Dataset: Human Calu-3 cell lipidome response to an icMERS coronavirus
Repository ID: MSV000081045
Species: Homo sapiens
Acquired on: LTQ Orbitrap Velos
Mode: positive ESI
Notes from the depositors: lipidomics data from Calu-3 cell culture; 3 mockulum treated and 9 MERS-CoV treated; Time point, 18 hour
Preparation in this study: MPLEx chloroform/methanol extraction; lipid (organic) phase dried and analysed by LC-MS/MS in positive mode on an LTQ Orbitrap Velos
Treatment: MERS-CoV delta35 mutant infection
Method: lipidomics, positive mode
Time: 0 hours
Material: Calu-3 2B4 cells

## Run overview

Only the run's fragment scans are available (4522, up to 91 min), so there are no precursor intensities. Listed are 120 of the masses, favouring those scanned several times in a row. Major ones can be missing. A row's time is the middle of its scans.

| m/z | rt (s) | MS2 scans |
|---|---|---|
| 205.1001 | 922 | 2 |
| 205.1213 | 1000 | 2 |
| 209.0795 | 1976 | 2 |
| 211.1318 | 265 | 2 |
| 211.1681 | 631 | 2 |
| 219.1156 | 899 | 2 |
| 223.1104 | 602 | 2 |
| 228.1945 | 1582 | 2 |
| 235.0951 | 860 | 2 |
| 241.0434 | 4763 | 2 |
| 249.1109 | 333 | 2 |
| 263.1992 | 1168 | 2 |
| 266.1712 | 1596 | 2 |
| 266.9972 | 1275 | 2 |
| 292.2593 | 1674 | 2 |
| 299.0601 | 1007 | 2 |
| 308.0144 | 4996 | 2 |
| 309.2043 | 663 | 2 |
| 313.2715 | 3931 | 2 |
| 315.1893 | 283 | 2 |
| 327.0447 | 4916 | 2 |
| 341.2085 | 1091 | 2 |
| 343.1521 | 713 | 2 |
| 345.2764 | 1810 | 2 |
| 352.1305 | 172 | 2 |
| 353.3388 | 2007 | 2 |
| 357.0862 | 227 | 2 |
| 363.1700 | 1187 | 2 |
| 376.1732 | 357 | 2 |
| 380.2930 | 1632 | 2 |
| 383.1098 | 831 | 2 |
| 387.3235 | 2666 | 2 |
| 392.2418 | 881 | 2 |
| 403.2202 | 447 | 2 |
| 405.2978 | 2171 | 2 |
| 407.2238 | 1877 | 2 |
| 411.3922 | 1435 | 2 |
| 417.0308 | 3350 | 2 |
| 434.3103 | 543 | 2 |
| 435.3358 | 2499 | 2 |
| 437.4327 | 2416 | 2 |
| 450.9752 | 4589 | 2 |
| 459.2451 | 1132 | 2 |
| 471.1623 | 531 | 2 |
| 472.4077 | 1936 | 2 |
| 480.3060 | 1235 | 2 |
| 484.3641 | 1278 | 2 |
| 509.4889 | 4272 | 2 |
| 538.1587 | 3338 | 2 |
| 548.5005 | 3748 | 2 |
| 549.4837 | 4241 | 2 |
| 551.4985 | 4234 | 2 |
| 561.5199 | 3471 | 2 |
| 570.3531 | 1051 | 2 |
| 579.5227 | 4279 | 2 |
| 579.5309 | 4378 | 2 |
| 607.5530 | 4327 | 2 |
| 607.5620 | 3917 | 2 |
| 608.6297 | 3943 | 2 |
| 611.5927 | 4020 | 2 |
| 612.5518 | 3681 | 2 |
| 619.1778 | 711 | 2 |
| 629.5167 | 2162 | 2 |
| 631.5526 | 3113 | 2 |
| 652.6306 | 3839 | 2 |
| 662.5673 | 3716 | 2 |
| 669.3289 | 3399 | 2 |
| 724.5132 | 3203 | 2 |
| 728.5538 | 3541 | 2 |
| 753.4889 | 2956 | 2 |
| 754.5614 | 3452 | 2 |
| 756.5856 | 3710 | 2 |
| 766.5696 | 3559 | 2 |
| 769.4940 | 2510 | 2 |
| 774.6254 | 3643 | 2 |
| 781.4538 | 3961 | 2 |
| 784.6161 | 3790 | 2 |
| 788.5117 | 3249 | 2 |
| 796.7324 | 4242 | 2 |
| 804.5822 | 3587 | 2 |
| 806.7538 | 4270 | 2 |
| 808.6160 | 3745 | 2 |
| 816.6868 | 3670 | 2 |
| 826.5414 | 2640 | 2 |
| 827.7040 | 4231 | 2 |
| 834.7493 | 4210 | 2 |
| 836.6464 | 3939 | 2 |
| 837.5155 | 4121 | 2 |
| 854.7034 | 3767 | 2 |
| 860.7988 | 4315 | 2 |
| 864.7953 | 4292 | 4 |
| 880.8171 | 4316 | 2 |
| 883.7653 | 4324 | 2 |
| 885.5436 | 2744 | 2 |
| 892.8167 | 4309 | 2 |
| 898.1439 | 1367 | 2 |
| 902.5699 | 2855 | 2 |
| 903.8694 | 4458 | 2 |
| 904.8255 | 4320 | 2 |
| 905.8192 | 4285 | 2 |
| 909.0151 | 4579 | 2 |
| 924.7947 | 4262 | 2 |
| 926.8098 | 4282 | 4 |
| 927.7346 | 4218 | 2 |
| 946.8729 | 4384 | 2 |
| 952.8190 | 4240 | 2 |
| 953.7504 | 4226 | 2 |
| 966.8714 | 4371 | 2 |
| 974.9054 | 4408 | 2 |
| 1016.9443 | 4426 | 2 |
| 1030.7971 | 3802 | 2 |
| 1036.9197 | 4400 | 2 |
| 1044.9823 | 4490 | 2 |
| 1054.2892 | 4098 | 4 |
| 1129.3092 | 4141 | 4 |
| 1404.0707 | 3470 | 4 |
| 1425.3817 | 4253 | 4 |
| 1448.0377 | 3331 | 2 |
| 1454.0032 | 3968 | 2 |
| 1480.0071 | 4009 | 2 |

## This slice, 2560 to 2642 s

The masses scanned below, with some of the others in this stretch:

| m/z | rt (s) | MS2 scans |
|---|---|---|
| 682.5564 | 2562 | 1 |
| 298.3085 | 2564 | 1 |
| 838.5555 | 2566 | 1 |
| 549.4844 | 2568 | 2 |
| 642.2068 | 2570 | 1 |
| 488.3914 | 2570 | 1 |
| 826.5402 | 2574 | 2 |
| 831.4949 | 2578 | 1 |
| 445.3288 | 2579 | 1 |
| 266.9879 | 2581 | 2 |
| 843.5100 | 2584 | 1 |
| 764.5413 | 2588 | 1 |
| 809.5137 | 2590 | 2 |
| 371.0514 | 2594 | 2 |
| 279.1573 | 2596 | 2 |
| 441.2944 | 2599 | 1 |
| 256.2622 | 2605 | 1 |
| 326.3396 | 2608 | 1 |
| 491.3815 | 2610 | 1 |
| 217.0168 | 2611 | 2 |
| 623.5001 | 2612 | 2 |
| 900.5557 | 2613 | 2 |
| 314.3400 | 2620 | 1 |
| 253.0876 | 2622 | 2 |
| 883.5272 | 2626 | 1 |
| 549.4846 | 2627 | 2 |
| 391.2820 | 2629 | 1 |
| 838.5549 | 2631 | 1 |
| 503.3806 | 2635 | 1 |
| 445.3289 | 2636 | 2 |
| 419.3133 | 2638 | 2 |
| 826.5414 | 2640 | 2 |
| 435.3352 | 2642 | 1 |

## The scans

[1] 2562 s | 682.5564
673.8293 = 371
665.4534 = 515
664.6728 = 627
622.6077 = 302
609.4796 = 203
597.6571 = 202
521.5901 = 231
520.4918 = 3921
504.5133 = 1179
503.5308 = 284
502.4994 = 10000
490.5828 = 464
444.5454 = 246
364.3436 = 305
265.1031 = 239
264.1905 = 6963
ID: Ion formula C40H76NO7+; adduct and structure open. A better scan would help confirm this.

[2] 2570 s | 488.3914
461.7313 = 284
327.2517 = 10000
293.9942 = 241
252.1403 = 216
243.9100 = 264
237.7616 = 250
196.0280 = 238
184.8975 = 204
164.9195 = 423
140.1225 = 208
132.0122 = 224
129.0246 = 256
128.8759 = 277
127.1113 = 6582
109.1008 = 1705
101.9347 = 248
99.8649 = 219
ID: Tentative composition C27H54NO6+.
Annotated peaks: 109.1008 C8H13+ | 127.1113 C8H15O+ | 327.2517 C19H35O4+ loss of C8H19NO2

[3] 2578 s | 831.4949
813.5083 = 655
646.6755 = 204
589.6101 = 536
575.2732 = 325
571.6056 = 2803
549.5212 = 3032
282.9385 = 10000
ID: Ion formula C41H77NaO13P+; adduct and structure open. A better scan would help confirm this. Much of the strong signal is not assigned to this ion.

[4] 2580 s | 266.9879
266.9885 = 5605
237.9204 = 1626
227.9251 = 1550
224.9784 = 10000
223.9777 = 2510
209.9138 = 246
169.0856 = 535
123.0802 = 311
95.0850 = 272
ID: Likely inorganic or metal-containing ion.

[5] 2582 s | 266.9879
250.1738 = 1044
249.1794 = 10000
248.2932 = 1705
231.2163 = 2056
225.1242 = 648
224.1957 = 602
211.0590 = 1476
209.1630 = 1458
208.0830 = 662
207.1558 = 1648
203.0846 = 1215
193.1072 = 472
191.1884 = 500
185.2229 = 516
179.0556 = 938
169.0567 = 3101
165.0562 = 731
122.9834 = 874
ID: Likely inorganic or metal-containing ion. A better scan would help confirm this.

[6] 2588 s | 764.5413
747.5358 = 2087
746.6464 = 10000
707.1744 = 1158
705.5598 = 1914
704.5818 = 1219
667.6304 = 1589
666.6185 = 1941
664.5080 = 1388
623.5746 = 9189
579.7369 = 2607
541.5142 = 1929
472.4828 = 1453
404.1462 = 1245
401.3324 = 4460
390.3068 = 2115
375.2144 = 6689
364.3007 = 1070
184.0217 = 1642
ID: Tentative composition C40H79NO10P+. A better scan would help confirm this.

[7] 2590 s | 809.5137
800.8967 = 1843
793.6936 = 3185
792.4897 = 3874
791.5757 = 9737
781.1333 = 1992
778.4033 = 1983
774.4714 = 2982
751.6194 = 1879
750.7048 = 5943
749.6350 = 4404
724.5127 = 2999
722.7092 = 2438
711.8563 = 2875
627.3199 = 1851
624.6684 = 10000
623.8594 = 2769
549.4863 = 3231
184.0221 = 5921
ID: Tentative composition C41H78O13P+. Another ion of the same compound would help confirm this. Much of the strong signal is not assigned to this ion.

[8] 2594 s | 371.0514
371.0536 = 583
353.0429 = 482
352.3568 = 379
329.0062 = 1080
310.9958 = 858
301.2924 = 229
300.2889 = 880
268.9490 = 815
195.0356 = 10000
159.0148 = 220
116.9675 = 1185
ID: Likely metal adduct ion.

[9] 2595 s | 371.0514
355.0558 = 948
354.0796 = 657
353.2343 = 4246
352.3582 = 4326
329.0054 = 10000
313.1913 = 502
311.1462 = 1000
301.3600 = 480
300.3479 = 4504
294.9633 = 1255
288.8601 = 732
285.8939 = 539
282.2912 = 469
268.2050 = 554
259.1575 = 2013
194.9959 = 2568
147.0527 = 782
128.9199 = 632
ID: Likely metal adduct ion. A better scan would help confirm this.

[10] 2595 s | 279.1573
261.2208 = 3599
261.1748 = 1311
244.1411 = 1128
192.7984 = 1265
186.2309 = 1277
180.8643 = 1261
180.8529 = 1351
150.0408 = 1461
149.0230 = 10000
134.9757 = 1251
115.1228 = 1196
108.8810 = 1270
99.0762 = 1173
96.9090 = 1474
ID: Likely formula C16H22O4 ([M+H]+, ion C16H23O4+).

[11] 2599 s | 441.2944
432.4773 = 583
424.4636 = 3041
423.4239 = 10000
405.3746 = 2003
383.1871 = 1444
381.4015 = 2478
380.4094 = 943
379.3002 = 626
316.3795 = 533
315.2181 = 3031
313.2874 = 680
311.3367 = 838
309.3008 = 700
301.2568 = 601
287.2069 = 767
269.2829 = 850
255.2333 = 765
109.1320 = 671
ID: Tentative composition C26H42NaO4+. Another ion of the same compound would help confirm this.

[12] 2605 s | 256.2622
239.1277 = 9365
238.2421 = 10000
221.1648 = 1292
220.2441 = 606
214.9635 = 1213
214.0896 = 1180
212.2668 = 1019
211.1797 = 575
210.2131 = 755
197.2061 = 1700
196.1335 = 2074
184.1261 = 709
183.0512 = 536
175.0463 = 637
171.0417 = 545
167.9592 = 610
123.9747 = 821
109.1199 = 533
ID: Tentative composition C16H34NO+. Much of the strong signal is not assigned to this ion.

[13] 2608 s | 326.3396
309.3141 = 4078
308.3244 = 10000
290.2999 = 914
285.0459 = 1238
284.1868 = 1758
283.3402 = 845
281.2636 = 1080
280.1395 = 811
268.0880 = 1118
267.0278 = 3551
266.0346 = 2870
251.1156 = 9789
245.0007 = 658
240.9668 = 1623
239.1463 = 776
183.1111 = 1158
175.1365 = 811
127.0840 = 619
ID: Tentative composition C21H44NO+.

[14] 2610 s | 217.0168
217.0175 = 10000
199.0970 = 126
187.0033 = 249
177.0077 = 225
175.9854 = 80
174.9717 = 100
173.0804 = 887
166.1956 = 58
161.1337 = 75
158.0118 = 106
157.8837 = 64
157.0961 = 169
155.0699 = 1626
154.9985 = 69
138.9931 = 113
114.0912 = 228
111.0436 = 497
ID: No formula scored well. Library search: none.

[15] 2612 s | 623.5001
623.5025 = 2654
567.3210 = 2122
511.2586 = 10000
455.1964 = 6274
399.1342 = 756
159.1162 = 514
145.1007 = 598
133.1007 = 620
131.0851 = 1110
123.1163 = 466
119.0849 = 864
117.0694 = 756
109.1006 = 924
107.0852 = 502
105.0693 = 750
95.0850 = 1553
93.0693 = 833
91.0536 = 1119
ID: Ion formula C41H67O4+; adduct and structure open. A better scan would help confirm this. Much of the strong signal is not assigned to this ion.

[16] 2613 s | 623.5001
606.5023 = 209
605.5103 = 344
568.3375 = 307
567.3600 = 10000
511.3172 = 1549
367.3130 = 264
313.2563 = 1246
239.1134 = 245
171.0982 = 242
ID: Ion formula C41H67O4+; adduct and structure open. A better scan would help confirm this. Much of the strong signal is not assigned to this ion.

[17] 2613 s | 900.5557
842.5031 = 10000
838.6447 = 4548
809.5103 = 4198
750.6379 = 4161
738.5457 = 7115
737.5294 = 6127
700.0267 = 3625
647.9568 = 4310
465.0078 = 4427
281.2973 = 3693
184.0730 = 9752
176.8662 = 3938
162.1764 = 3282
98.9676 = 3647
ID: Ion formula C47H83NO13P+; adduct and structure open. Another ion of the same compound would help confirm this.

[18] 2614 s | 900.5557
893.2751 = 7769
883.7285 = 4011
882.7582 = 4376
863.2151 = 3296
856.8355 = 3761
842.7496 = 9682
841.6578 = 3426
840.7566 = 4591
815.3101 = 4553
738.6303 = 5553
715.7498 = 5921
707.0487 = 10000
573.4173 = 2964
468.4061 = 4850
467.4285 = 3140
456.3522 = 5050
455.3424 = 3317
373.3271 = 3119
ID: Tentative composition C47H83NO13P+. Another ion of the same compound would help confirm this.

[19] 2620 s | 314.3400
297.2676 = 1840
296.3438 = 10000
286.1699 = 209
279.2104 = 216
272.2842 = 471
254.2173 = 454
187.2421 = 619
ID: Tentative composition C20H44NO+. A better scan would help confirm this.

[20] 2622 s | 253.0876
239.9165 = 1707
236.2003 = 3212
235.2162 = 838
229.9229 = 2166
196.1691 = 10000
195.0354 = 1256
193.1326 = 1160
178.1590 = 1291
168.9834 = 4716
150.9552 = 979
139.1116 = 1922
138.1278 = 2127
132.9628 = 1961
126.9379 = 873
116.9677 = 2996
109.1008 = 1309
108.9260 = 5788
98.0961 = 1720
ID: Low-mass fragments fit 139.1116 C9H15O+, 109.1008 C8H13+. No formula scored well. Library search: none.

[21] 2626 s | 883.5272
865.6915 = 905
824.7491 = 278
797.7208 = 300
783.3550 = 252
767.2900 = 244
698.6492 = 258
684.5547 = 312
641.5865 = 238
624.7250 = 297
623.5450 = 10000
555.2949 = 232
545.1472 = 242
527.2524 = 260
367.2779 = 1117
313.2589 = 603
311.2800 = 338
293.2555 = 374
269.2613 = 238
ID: Ion formula C47H80O13P+; adduct and structure open. A better scan would help confirm this.

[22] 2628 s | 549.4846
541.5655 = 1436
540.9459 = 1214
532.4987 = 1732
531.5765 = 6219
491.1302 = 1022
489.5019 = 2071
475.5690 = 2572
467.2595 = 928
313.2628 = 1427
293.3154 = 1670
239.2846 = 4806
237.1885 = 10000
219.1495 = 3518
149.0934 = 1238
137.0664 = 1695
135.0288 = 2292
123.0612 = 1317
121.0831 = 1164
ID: Ion formula C35H65O4+; adduct and structure open. A better scan would help confirm this.

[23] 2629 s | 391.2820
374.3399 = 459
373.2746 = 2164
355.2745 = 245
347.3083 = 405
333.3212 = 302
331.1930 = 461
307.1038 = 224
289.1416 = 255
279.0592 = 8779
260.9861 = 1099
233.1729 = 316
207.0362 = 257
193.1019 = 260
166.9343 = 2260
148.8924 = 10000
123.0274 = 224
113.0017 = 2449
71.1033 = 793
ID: Tentative composition C24H39O4+. Much of the strong signal is not assigned to this ion.

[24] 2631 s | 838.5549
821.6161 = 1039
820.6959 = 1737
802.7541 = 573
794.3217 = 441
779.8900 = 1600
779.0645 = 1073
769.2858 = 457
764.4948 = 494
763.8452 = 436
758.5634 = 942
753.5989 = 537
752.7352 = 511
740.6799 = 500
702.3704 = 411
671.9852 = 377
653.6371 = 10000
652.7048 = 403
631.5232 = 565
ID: Tentative composition C46H81NO10P+. Much of the strong signal is not assigned to this ion.

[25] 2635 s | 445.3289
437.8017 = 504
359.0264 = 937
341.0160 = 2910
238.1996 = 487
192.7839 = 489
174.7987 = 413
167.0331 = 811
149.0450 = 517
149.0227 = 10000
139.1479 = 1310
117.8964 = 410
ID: Likely formula C28H44O4 ([M+H]+, ion C28H45O4+).
Possible structures for C28H44O4 [M+H]+ (probability): CCCCCCC=CCCOC(=O)c1ccccc1C(=O)OCCCCCCCCCC (in silico), p=0.11 | something else, p=0.89
Annotated peaks: 139.1479 C10H19+ | 149.0227 C8H5O3+ | 167.0331 C8H7O4+

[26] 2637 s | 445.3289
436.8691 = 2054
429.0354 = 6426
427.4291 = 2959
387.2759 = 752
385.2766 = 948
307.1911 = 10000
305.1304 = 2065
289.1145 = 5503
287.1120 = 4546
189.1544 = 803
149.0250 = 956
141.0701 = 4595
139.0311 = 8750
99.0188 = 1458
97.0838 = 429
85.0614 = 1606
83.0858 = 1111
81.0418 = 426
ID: Tentative composition C28H45O4+. A better scan would help confirm this. Much of the strong signal is not assigned to this ion.

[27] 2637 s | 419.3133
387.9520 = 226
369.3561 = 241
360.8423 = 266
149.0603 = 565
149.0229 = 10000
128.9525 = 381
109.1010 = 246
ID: Likely formula C26H42O4 ([M+H]+, ion C26H43O4+). A better scan would help confirm this.
Possible structures for C26H42O4 [M+H]+ (probability): Diisononyl phthalate, CC(C)CCCCCCOC(=O)c1ccccc1C(=O)OCCCCCCC(C)C, p=0.22 | Octyl decyl phthalate, CCCCCCCCCCOC(=O)c1ccccc1C(=O)OCCCCCCCC, p=0.04 | Dinonyl phthalate, CCCCCCCCCOC(=O)c1ccccc1C(=O)OCCCCCCCCC, p=0.03 | something else, p=0.71
Annotated peaks: 149.0229 C8H5O3+

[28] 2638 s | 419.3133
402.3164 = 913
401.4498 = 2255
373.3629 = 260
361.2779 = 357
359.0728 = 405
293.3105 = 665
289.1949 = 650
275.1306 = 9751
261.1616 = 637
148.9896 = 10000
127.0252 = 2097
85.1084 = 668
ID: Ion formula C26H43O4+; adduct and structure open. A better scan would help confirm this. Much of the strong signal is not assigned to this ion.

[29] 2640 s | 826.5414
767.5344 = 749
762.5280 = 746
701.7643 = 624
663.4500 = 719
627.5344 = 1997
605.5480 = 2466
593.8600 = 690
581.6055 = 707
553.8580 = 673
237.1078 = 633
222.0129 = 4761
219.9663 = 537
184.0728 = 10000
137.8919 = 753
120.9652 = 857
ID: Tentative composition C41H81NO13P+. Another ion of the same compound would help confirm this.
Annotated peaks: 184.0728 C5H15NO4P+ | 605.5480 C39H73O4+ | 762.5280 C40H77NO10P+ loss of CH2O2 + H2O

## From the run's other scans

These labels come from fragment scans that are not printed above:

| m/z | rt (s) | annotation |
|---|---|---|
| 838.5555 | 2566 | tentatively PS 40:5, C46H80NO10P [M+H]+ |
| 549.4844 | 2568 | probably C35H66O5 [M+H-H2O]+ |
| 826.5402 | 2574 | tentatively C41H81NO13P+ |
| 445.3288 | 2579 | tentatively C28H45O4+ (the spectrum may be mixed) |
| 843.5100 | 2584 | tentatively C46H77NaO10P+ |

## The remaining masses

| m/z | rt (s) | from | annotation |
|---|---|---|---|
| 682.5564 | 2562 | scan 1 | probably C40H76NO7+ |
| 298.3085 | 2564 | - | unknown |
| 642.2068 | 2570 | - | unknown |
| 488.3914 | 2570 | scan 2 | tentatively C27H54NO6+ |
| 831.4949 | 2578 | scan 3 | probably C41H77NaO13P+ (the spectrum may be mixed) |
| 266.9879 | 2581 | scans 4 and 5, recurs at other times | probably an inorganic or metal-containing ion (perhaps background, or a peak's tail) |
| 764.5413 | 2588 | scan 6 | tentatively C40H79NO10P+ |
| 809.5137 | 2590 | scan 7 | tentatively C41H78O13P+ (the spectrum may be mixed) |
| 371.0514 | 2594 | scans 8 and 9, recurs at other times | probably a metal adduct ion (perhaps background, or a peak's tail) |
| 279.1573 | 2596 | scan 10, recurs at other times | probably C16H22O4 [M+H]+ (perhaps background, or a peak's tail) |
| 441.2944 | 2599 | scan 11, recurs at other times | tentatively C26H42NaO4+ (perhaps background, or a peak's tail) |
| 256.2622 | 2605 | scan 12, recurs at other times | tentatively C16H34NO+ (the spectrum may be mixed) (perhaps background, or a peak's tail) |
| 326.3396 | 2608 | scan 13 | tentatively C21H44NO+ |
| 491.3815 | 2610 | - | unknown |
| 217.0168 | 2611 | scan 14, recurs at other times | unknown (perhaps background, or a peak's tail) |
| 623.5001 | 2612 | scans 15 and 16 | probably C41H67O4+ (the spectrum may be mixed) |
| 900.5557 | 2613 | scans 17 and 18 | probably C47H83NO13P+ |
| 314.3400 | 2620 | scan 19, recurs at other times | tentatively C20H44NO+ (perhaps background, or a peak's tail) |
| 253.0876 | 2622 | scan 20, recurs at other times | unknown (perhaps background, or a peak's tail) |
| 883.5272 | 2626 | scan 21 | probably C47H80O13P+ |
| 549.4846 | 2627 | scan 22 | probably C35H65O4+ |
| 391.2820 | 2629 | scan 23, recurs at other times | tentatively C24H39O4+ (the spectrum may be mixed) (perhaps background, or a peak's tail) |
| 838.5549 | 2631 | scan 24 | tentatively C46H81NO10P+ (the spectrum may be mixed) |
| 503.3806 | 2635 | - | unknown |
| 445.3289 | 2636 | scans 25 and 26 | probably C28H44O4 [M+H]+ |
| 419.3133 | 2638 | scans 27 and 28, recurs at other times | probably C26H42O4 [M+H]+ (perhaps background, or a peak's tail) |
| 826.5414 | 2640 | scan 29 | tentatively C41H81NO13P+ |
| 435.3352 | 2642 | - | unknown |